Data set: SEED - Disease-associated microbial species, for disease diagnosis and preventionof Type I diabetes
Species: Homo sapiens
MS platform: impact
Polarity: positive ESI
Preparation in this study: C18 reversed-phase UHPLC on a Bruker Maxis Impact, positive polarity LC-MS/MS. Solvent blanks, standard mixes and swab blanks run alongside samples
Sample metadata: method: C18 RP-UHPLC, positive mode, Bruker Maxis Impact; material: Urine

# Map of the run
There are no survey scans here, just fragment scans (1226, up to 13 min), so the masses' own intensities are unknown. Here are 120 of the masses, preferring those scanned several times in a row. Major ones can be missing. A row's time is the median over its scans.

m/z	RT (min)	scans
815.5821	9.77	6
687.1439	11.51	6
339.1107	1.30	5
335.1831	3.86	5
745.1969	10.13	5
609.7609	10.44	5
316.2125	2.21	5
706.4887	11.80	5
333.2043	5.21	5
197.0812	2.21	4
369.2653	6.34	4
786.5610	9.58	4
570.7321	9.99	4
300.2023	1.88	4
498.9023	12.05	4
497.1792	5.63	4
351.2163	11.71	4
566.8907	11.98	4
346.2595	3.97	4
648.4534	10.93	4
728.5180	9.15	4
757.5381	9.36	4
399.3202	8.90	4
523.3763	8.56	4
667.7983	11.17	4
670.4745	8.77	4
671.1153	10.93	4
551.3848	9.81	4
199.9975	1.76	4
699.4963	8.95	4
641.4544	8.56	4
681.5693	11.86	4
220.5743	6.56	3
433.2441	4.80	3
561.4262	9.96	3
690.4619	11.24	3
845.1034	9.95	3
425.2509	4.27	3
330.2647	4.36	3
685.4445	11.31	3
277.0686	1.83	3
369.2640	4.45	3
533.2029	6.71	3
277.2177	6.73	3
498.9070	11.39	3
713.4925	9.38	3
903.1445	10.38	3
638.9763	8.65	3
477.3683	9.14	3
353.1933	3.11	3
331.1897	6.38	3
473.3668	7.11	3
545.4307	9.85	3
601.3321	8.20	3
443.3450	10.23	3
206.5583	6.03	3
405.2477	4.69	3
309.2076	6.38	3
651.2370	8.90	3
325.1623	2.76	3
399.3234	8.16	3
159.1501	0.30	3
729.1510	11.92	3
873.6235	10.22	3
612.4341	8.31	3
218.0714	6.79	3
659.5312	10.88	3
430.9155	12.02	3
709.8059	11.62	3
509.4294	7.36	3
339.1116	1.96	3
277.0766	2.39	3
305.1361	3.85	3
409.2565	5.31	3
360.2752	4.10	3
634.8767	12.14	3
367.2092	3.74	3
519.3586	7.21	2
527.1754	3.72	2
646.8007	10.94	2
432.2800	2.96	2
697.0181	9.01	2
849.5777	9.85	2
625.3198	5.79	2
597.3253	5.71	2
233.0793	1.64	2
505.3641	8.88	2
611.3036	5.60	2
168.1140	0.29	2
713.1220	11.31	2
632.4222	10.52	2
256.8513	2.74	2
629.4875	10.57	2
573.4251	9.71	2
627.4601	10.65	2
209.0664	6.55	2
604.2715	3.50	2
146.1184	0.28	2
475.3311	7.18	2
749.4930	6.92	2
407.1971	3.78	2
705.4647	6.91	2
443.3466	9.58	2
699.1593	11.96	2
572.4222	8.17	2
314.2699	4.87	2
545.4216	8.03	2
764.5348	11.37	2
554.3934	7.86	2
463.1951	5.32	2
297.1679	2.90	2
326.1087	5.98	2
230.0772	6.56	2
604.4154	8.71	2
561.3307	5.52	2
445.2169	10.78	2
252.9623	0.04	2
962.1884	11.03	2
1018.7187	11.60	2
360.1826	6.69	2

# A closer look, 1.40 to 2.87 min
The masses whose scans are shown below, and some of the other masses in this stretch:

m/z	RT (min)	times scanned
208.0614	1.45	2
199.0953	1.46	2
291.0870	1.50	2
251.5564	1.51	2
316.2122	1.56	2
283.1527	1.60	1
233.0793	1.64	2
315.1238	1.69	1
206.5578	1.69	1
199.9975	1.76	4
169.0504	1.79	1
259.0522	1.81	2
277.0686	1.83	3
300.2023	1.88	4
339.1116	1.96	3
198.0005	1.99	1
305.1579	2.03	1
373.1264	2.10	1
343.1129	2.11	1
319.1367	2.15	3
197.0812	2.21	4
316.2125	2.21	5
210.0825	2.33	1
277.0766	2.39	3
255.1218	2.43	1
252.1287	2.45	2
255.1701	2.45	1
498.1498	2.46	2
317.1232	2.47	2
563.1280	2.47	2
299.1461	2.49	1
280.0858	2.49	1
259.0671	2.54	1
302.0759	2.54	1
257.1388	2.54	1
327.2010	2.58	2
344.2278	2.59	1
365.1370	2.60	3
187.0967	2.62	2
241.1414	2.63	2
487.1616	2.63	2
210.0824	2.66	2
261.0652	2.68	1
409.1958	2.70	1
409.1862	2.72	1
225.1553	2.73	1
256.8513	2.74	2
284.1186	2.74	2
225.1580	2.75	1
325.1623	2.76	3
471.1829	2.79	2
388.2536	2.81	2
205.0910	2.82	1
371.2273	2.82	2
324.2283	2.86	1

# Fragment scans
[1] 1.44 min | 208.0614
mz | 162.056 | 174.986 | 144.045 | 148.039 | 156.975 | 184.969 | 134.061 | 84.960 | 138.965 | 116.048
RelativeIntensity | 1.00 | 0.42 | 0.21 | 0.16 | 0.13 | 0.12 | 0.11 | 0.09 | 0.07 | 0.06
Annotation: Probably not a sample metabolite as such: calcium adduct ion, CaC7H15NO2Na+. (p = 0.70)

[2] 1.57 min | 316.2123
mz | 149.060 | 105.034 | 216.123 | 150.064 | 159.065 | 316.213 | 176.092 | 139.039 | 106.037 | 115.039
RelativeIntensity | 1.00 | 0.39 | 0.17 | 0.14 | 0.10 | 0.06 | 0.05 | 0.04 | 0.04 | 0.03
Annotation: Tentative composition C16H30NO5+. This scan alone may not settle the call. (p = 0.65).
Fragment ions: 105.034 C7H5O+; 149.060 C9H9O2+; 159.065 C7H11O4+ loss of C9H19NO; 176.092 C7H14NO4+ loss of C9H16O; 216.123 C10H18NO4+ loss of C6H12O; 316.213 C16H30NO5+ (precursor)
Candidates for C16H29NO5 [M+H]+, with the chance of each: COC(=O)CCC(=O)OCCN1C(C)(C)CC(O)CC1(C)C (26%); not listed (74%)

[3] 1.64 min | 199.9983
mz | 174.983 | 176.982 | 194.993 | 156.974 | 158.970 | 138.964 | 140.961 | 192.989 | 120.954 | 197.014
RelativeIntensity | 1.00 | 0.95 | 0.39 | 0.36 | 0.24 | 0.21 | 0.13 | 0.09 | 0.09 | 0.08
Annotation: Likely inorganic or metal-containing ion. (p = 0.80)

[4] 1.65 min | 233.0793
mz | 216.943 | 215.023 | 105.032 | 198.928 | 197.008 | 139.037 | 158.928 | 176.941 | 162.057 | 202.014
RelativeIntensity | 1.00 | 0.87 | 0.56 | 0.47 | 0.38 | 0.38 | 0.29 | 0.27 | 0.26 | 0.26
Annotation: The ion is C11H14NaO4+. Another ion of the same compound would help confirm this. Some main peaks are unassigned, so the spectrum may be mixed.

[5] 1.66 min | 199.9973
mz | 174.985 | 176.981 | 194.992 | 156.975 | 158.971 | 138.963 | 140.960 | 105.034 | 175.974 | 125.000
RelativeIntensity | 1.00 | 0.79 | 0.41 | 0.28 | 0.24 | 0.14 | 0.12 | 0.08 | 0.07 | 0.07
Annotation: Likely inorganic or metal-containing ion. (p = 0.80)

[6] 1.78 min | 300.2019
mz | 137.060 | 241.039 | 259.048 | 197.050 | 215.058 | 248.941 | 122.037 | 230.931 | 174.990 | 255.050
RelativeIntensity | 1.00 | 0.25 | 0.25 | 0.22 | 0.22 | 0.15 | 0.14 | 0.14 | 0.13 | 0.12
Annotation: Tentative composition C12H30NO7+. This scan alone may not settle the call. Some main peaks are unassigned, so the spectrum may be mixed.

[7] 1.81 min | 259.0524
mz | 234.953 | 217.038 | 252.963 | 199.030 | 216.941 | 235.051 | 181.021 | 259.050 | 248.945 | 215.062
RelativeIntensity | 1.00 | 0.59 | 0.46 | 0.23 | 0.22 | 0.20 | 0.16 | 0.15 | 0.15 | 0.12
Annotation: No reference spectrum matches. No formula scored well. Losses from the precursor: CO2 to 215.062, C2H4O2 to 199.030.

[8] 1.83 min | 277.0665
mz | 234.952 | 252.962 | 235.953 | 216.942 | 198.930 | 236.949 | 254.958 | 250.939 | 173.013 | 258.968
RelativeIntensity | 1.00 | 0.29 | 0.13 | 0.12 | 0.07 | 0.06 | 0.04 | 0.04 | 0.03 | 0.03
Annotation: Likely inorganic or metal-containing ion. (p = 0.80)

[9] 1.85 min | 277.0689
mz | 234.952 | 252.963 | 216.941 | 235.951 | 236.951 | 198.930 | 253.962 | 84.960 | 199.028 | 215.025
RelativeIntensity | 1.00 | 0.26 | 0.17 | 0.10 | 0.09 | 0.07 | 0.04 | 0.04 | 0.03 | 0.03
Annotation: Likely inorganic or metal-containing ion. (p = 0.80)

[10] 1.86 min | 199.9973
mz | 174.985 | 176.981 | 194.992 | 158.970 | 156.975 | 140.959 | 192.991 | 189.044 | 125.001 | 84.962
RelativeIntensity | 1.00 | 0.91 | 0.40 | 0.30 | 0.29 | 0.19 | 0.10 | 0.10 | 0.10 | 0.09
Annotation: Likely inorganic or metal-containing ion. (p = 0.80)

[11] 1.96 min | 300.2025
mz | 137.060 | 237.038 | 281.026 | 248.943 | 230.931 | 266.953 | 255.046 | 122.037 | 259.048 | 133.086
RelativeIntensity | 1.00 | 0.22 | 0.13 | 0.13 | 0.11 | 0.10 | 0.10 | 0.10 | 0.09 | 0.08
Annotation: [M+NH4]+ of C12H26O7, probably Hexaethylene glycol, OCCOCCOCCOCCOCCOCCO. This scan alone may not settle the call. (p = 0.78).
Fragment ions: 133.086 C6H13O3+; 137.060 C8H9O2+
Candidates for C12H26O7 [M+NH4]+, with the chance of each: Hexaethylene glycol, OCCOCCOCCOCCOCCOCCO (78%); not listed (22%)

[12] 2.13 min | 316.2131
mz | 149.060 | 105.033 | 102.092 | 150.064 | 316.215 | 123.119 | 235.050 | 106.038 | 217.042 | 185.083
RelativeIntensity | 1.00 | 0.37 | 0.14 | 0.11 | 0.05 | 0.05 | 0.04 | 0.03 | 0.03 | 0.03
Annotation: Tentative composition C16H30NO5+. This scan alone may not settle the call. (p = 0.87).
Fragment ions: 102.092 C5H12NO+; 105.033 C7H5O+; 149.060 C9H9O2+; 316.215 C16H30NO5+ (precursor)

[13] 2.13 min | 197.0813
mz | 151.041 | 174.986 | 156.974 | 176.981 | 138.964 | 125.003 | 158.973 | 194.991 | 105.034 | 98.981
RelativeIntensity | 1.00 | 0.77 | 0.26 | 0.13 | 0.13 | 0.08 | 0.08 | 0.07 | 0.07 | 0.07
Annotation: Tentative composition C10H13O4+. Some main peaks are unassigned, so the spectrum may be mixed.

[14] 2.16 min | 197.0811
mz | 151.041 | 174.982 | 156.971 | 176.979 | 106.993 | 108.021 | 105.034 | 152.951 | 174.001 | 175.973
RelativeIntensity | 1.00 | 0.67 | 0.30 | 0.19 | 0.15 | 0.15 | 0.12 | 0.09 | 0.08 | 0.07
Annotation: Tentative composition C10H13O4+. Some main peaks are unassigned, so the spectrum may be mixed.

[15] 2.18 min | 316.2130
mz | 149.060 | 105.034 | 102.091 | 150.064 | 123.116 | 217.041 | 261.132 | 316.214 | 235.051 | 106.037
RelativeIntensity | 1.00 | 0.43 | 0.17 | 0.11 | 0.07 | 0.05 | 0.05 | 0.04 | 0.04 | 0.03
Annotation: Tentative composition C16H30NO5+. This scan alone may not settle the call. (p = 0.87).
Fragment ions: 102.091 C5H12NO+; 105.034 C7H5O+; 123.116 C9H15+ loss of C7H15NO5; 149.060 C9H9O2+; 316.214 C16H30NO5+ (precursor)

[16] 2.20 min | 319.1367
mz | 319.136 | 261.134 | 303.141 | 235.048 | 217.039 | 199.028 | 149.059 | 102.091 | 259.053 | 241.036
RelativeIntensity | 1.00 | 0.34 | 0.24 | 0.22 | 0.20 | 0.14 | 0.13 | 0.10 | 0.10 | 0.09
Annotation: Tentative composition C12H24NaO8+. This scan alone may not settle the call.

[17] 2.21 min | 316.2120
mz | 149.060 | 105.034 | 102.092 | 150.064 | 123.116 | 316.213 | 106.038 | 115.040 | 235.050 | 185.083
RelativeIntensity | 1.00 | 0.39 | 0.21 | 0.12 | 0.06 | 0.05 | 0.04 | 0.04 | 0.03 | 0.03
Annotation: Tentative composition C16H30NO5+. This scan alone may not settle the call. (p = 0.86).
Fragment ions: 102.092 C5H12NO+; 105.034 C7H5O+; 123.116 C9H15+ loss of C7H15NO5; 149.060 C9H9O2+; 316.213 C16H30NO5+ (precursor)

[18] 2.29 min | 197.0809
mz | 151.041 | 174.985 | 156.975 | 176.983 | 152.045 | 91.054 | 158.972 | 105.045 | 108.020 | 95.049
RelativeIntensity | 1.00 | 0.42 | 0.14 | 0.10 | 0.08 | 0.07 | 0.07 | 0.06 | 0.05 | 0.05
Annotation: Tentative composition C10H13O4+. (p = 0.64).
Fragment ions: 91.054 C7H7+ loss of C3H6O4; 95.049 C6H7O+ loss of C4H6O3; 151.041 C8H7O3+ loss of C2H6O
Candidates for C10H12O4 [M+H]+, with the chance of each: Ethyl vanillate, CCOC(=O)c1ccc(O)c(OC)c1 (29%); not listed (71%)

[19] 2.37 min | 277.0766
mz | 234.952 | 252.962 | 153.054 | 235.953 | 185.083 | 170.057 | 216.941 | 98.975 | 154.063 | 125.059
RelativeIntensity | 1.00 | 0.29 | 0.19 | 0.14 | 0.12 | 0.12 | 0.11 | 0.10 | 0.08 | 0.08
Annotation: The ion is C12H13N4O2S+. This scan alone may not settle the call. Some main peaks are unassigned, so the spectrum may be mixed.

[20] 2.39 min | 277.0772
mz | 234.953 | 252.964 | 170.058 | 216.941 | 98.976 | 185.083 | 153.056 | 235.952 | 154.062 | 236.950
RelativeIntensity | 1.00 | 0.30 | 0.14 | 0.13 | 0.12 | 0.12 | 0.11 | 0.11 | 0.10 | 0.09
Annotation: The ion is C12H13N4O2S+. This scan alone may not settle the call. Some main peaks are unassigned, so the spectrum may be mixed.

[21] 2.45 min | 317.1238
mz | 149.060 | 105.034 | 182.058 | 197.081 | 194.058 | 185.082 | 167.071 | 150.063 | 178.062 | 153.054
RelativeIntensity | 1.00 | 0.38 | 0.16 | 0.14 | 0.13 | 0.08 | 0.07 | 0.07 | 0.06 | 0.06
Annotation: Tentative composition C14H21O8+. This spectrum alone may not be enough to confirm it. (p = 0.64).
Fragment ions: 105.034 C7H5O+; 149.060 C9H9O2+ loss of C5H12O6; 153.054 C8H9O3+ loss of C6H12O5; 167.071 C9H11O3+ loss of C5H10O5; 185.082 C9H13O4+ loss of C5H8O4; 197.081 C10H13O4+ loss of C4H8O4

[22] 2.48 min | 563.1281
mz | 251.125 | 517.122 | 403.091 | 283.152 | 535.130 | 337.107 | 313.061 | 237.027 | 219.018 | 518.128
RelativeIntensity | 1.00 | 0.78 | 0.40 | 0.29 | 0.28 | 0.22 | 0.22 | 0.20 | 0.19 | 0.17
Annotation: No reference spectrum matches. Formula candidates: C28H23N2O11+, score 0.11. Losses from the precursor: CO to 535.130, CH2O2 to 517.122.

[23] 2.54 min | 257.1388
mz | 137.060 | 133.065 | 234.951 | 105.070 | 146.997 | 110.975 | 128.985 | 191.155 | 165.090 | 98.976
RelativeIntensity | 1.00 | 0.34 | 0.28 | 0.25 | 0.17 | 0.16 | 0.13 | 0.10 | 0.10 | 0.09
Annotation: Tentative composition C13H21O5+. (p = 0.78).
Fragment ions: 105.070 C8H9+ loss of C5H12O5; 133.065 C9H9O+; 137.060 C8H9O2+ loss of C5H12O3; 165.090 C10H13O2+ loss of C3H8O3

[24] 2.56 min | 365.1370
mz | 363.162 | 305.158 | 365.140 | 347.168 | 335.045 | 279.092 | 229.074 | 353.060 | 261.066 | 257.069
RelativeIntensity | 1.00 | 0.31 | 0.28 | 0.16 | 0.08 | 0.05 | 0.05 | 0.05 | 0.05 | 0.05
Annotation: Tentative composition C20H22NaO5+. Another ion of the same compound would help confirm this. Some main peaks are unassigned, so the spectrum may be mixed.

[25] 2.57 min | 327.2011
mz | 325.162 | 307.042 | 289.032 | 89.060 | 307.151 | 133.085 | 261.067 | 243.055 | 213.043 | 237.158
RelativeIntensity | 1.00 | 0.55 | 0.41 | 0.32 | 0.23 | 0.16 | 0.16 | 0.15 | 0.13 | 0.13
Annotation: The ion is C14H31O8+. Some main peaks are unassigned, so the spectrum may be mixed.

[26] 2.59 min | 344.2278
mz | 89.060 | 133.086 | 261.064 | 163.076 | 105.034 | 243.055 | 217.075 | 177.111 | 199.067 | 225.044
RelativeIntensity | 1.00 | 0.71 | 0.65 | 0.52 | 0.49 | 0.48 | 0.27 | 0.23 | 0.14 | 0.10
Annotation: [M+NH4]+ of C14H30O8, probably heptaethylene glycol, OCCOCCOCCOCCOCCOCCOCCO. (p = 0.73).
Fragment ions: 89.060 C4H9O2+; 105.034 C7H5O+; 133.086 C6H13O3+; 163.076 C10H11O2+; 177.111 C8H17O4+
Candidates for C14H30O8 [M+NH4]+, with the chance of each: heptaethylene glycol, OCCOCCOCCOCCOCCOCCOCCO (73%); not listed (27%)

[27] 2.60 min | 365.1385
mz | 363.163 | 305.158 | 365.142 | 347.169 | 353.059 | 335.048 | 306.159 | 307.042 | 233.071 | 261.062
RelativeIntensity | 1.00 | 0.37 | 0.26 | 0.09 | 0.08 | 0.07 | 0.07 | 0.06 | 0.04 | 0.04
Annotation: Tentative composition C20H22NaO5+. Another ion of the same compound would help confirm this. Some main peaks are unassigned, so the spectrum may be mixed.

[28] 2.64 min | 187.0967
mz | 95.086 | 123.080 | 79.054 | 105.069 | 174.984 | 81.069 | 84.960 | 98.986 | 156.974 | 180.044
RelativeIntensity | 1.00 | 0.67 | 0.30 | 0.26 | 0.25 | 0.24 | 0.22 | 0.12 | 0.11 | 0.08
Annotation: Ion C9H15O4+, likely [M+H]+ of C9H14O4; structure open. (p = 0.95).
Fragment ions: 79.054 C6H7+ loss of C3H8O4; 81.069 C6H9+ loss of C3H6O4; 95.086 C7H11+ loss of C2H4O4; 105.069 C8H9+; 123.080 C8H11O+ loss of CH2O2 + H2O

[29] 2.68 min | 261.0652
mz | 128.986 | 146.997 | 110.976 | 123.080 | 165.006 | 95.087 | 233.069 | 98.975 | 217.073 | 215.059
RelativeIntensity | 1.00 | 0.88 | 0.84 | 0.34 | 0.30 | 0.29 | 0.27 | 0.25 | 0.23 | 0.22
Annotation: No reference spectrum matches. Formula candidates: C7H19O6P2+, score 0.64; C8H13N4O4S+, score 0.20. If right, neutral C7H18O6P2, [M+H]+. Assuming C7H19O6P2+: assigned product ions: 233.069 C6H19O5P2+, 217.073 C6H19O4P2+, 215.059 C6H17O4P2+, 165.006 CH11O5P2+, 146.997 CH9O4P2+, 128.986 CH7O3P2+, 95.087 C7H11+. Losses from the precursor: CO to 233.069, CO2 to 217.073, CH2O2 to 215.059.

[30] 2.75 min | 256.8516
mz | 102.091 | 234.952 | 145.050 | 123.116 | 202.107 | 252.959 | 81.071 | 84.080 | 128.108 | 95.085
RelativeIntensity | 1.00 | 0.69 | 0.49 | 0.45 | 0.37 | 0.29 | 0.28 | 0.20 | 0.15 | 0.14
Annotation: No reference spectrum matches. No formula scored well.

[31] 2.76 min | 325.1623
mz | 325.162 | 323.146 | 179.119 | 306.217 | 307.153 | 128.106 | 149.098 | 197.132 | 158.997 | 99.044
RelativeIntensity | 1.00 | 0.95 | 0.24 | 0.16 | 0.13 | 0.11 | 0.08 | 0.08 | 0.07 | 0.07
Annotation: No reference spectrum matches. Formula candidates: C12H25N2O8+, score 0.24. Losses from the precursor: H2O to 307.153.

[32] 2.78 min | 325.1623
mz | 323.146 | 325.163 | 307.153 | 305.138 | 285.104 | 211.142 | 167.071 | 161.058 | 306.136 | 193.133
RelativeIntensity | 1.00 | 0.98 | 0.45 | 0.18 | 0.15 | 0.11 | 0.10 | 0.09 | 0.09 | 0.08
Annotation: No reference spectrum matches. Formula candidates: C12H25N2O8+, score 0.38. Losses from the precursor: H2O to 307.153.

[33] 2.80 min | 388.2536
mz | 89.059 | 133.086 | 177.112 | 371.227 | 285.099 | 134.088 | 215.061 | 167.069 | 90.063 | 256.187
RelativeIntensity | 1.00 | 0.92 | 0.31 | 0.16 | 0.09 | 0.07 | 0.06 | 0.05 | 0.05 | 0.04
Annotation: [M+NH4]+ of C16H34O9, probably Octaethylene glycol, OCCOCCOCCOCCOCCOCCOCCOCCO. (p = 0.85). Likely class: Organooxygen compounds.
Fragment ions: 89.059 C4H9O2+; 133.086 C6H13O3+; 167.069 C9H11O3+; 177.112 C8H17O4+; 371.227 C16H35O9+ loss of NH3
Candidates for C16H34O9 [M+NH4]+, with the chance of each: Octaethylene glycol, OCCOCCOCCOCCOCCOCCOCCOCCO (85%); not listed (15%)

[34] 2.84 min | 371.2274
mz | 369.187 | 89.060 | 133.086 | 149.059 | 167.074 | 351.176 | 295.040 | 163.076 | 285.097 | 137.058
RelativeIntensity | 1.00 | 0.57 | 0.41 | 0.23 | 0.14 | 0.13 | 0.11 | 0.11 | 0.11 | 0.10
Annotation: Comes out with scan 33, and together they fit one molecule, C16H34O9, as [M+NH4]+ there and [M+H]+ here. The ion is then C16H35O9+.

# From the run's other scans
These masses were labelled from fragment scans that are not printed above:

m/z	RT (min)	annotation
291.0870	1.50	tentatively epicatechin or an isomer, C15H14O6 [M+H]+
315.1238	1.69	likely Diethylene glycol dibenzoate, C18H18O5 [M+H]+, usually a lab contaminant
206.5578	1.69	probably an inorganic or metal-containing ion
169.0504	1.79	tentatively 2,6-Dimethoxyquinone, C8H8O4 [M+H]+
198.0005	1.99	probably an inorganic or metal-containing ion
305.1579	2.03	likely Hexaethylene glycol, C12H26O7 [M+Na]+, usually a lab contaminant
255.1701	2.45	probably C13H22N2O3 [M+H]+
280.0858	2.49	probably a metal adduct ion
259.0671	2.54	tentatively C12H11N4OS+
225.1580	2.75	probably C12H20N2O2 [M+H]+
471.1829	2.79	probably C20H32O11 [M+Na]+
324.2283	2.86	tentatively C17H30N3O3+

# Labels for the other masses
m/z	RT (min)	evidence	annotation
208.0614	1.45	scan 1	probably a calcium adduct ion
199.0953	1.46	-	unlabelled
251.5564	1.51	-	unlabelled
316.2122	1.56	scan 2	tentatively C16H30NO5+
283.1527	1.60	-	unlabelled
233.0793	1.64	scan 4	probably C11H14NaO4+ (the spectrum may be mixed)
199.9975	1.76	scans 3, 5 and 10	probably an inorganic or metal-containing ion
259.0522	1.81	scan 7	unlabelled
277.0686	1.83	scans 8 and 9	probably an inorganic or metal-containing ion
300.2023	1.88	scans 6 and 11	likely Hexaethylene glycol, C12H26O7 [M+NH4]+, usually a lab contaminant
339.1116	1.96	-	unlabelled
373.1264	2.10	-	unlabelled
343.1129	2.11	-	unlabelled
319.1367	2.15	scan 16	tentatively C12H24NaO8+
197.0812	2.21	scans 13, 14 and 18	tentatively C10H13O4+ (the spectrum may be mixed)
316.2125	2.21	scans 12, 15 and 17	tentatively C16H30NO5+
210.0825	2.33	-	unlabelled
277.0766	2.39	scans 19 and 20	probably C12H13N4O2S+ (the spectrum may be mixed)
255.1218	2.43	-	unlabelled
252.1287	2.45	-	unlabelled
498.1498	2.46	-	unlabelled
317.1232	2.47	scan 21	tentatively C14H21O8+
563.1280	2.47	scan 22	unlabelled
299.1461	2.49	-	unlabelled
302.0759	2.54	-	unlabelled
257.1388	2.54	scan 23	tentatively C13H21O5+
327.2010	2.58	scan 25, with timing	probably [M+H]+ of the molecule that gives 344.2278 (likely heptaethylene glycol), usually a lab contaminant
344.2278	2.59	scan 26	likely heptaethylene glycol, C14H30O8 [M+NH4]+, usually a lab contaminant
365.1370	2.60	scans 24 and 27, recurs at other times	tentatively C20H22NaO5+ (the spectrum may be mixed) (perhaps background, or a peak's tail)
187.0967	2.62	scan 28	probably C9H14O4 [M+H]+
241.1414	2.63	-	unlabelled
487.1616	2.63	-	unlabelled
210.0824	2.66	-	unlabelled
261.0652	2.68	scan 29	unlabelled
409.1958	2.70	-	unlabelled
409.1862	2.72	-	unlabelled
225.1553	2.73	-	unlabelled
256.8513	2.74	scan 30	unlabelled
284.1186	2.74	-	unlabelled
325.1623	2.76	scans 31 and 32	unlabelled
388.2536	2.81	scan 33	likely Octaethylene glycol, C16H34O9 [M+NH4]+, usually a lab contaminant
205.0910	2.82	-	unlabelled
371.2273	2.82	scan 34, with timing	probably [M+H]+ of the molecule that gives 388.2536 (likely Octaethylene glycol), usually a lab contaminant

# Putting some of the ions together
- At 2.59 min, 2 masses probably come from one molecule, likely heptaethylene glycol (C14H30O8), usually a lab contaminant: 344.2278 [M+NH4]+ and 327.2010 [M+H]+.
- At 2.81 min, 2 masses probably come from one molecule, likely Octaethylene glycol (C16H34O9), usually a lab contaminant: 388.2536 [M+NH4]+ and 371.2273 [M+H]+.